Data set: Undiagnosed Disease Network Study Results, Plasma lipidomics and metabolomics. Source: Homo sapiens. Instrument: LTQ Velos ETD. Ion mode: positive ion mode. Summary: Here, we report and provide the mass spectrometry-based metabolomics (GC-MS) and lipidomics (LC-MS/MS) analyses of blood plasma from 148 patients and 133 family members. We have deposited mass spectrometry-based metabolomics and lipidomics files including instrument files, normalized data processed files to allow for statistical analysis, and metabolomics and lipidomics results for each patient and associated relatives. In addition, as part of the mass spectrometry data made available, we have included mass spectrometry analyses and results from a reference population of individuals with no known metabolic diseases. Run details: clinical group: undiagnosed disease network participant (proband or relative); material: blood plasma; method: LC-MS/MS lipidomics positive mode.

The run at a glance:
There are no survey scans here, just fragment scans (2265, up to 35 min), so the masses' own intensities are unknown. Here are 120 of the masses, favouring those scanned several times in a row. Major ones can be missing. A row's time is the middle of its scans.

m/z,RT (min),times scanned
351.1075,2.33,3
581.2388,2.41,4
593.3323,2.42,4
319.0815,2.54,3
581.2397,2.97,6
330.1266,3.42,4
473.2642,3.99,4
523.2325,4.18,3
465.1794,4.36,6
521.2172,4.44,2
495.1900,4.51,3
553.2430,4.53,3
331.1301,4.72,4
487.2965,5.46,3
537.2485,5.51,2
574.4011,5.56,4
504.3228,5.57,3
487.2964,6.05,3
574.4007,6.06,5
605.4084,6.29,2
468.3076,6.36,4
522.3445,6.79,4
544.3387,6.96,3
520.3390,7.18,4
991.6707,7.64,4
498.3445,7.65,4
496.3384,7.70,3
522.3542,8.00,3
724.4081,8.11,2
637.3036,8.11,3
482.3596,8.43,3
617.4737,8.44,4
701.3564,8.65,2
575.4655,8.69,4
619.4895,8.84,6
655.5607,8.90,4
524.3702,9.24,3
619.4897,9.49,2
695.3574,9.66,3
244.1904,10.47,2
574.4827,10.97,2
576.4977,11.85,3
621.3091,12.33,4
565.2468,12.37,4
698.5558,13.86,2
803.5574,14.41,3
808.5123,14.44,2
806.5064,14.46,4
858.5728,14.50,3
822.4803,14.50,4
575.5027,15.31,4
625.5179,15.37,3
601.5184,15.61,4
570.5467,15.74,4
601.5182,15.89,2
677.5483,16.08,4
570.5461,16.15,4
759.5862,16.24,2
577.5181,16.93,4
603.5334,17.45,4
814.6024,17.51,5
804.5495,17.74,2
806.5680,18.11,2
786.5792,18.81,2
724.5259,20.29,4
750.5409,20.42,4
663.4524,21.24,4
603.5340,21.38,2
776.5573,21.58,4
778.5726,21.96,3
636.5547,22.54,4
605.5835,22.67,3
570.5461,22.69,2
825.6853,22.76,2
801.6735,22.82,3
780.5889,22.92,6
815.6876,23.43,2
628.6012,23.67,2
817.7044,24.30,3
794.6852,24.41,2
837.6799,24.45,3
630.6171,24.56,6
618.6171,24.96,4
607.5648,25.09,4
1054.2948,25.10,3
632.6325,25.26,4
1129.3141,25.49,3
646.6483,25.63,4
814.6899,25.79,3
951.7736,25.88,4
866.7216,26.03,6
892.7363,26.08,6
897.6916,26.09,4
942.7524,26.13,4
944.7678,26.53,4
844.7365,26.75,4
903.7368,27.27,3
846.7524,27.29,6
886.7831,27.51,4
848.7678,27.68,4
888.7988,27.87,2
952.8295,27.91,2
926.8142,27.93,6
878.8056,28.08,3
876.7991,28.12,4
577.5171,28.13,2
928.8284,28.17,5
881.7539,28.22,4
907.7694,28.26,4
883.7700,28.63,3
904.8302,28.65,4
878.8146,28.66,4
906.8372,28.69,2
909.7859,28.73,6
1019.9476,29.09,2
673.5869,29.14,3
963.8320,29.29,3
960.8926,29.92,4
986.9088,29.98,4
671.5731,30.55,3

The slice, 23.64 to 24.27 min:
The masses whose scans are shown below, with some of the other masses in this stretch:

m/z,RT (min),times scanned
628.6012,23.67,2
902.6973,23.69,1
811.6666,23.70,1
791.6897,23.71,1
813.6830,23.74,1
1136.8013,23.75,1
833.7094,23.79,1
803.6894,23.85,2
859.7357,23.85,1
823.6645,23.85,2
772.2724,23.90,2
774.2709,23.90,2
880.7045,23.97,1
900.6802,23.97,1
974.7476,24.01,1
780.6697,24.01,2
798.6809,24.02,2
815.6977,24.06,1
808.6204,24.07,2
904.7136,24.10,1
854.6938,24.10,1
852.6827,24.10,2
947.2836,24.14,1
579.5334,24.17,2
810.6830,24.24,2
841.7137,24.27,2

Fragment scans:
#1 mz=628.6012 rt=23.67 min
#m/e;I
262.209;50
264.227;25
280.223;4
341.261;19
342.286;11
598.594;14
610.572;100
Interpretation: Composition C42H78NO2+; not identified further. A better scan would help confirm this.

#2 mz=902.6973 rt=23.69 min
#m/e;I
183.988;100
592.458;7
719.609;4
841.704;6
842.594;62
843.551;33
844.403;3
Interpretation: Tentative composition C54H97NO7P+. A better scan would help confirm this.

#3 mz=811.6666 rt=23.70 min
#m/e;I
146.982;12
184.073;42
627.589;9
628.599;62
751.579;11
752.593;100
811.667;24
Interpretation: Probably SM 40:0;O2, C45H93N2O6P, as [M+Na]+.
Assigned peaks:
  811.667 precursor
  752.593 C42H84NNaO6P+ (loss of C3H9N)
  146.982 C2H5NaO4P+

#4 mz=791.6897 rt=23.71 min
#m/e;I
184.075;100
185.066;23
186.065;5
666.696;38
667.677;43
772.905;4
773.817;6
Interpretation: Tentatively the lipid SM 40:0;O2 (C45H93N2O6P, [M+H]+). The selected precursor is its M+2 isotope peak.

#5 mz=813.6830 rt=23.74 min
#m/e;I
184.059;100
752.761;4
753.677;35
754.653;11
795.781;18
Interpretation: Tentative composition C47H94N2O6P+. A better scan would help confirm this.

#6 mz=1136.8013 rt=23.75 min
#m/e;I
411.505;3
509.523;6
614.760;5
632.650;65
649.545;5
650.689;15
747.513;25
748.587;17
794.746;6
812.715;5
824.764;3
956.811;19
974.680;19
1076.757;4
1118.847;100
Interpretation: Tentative composition C60H114NO18+. A better scan would help confirm this.

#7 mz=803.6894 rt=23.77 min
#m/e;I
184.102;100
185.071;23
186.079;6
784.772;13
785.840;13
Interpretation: Tentative composition C46H94N2O6P+. The selected precursor is its M+2 isotope peak.

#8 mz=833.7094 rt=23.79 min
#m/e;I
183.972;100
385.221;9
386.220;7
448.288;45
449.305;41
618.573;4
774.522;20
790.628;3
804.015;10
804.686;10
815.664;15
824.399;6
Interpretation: Tentative composition C47H98N2O7P+. A better scan would help confirm this.

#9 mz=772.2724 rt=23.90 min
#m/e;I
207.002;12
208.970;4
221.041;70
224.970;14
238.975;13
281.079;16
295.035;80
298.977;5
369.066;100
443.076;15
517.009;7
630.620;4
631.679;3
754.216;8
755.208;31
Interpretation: Reads as siloxane background ion. A better scan would help confirm this.

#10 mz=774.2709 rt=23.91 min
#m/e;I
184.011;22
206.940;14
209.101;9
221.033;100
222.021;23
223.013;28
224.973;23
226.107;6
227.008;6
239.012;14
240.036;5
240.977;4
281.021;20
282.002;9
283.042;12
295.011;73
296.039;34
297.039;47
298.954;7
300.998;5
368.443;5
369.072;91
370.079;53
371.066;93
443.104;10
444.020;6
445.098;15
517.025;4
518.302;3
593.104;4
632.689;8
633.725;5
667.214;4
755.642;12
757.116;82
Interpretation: Reads as siloxane background ion. A better scan would help confirm this.

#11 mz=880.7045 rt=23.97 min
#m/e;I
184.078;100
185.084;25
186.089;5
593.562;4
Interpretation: Tentative composition C52H97NO7P+. The selected precursor is its M+2 isotope peak.

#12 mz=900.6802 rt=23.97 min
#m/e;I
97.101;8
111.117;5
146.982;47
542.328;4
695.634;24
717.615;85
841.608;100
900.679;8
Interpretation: Likely formula C52H96NO7P ([M+Na]+, ion C52H96NNaO7P+).
Assigned peaks:
  900.679 precursor
  841.608 C49H87NaO7P+ (loss of C3H9N)
  695.634 C47H83O3+
  146.982 C2H5NaO4P+
  111.117 C8H15+
  97.101 C7H13+

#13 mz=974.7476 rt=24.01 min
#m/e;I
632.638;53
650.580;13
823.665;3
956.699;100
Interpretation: Tentative composition C54H104NO13+. Much of the strong signal is not assigned to this ion.

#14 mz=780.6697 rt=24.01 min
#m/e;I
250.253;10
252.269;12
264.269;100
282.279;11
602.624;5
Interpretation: Likely formula C47H91NO8 ([M+H-H2O]+, ion C47H90NO7+).
Assigned peaks:
  602.624 C41H80NO+
  282.279 C18H36NO+
  264.269 C18H34N+
  252.269 C17H34N+
  250.253 C17H32N+

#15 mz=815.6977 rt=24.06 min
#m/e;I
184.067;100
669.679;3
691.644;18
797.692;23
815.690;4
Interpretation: Tentative composition C47H96N2O6P+. Much of the strong signal is not assigned to this ion.

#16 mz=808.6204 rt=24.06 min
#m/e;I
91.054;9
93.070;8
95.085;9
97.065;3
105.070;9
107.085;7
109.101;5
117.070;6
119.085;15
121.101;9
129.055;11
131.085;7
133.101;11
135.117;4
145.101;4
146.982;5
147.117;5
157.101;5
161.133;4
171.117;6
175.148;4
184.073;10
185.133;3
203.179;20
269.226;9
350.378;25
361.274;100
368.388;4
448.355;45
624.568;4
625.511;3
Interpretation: Composition C47H87NO7P+; not identified further.
Assigned peaks:
  448.355 C24H51NO4P+
  361.274 C23H37O3+
  350.378 C24H48N+
  269.226 C20H29+
  203.179 C15H23+
  184.073 C5H15NO4P+
  171.117 C13H15+
  161.133 C12H17+
  157.101 C12H13+
  147.117 C11H15+
  145.101 C11H13+
  135.117 C10H15+
  133.101 C10H13+
  131.085 C10H11+
  129.055 C6H9O3+
  121.101 C9H13+
  119.085 C9H11+
  117.070 C9H9+
  109.101 C8H13+
  107.085 C8H11+
  105.070 C8H9+
  95.085 C7H11+
  93.070 C7H9+
  91.054 C7H7+

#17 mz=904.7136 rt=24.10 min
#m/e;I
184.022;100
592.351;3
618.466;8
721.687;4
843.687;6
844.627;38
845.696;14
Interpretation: Tentative composition C54H99NO7P+. A better scan would help confirm this. Much of the strong signal is not assigned to this ion.

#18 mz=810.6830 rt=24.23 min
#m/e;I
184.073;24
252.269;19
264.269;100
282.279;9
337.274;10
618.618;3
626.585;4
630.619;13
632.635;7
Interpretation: Lipid: HexCer 18:1;O2/24:1 (C48H91NO8, [M+H]+).
Assigned peaks:
  632.635 C42H82NO2+
  630.619 C42H80NO2+
  337.274 C21H37O3+
  282.279 C18H36NO+
  264.269 C18H34N+
  252.269 C17H34N+

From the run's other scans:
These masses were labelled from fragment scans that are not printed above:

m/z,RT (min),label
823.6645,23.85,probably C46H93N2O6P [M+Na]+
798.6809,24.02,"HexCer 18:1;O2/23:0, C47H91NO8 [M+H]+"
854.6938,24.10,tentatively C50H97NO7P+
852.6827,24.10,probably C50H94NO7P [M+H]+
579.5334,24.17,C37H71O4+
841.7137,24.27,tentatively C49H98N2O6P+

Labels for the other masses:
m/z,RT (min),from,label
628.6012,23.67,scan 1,probably C42H78NO2+
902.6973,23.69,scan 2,tentatively C54H97NO7P+
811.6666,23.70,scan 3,"likely SM 40:0;O2, C45H93N2O6P [M+Na]+"
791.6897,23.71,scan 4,perhaps an isotope peak of C45H94N2O6P+
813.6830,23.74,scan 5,tentatively C47H94N2O6P+
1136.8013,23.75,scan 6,tentatively C60H114NO18+
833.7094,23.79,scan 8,tentatively C47H98N2O7P+
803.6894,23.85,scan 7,perhaps an isotope peak of C46H94N2O6P+
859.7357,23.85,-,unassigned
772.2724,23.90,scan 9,probably a siloxane background ion
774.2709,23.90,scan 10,probably a siloxane background ion
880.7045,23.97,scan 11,perhaps an isotope peak of C52H97NO7P+
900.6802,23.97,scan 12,probably C52H96NO7P [M+Na]+
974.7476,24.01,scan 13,tentatively C54H104NO13+ (the spectrum may be mixed)
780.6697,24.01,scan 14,probably C47H91NO8 [M+H-H2O]+
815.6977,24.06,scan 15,tentatively C47H96N2O6P+ (the spectrum may be mixed)
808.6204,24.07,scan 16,C47H87NO7P+
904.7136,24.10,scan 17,tentatively C54H99NO7P+ (the spectrum may be mixed)
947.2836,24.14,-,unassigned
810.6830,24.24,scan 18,"HexCer 18:1;O2/24:1, C48H91NO8 [M+H]+"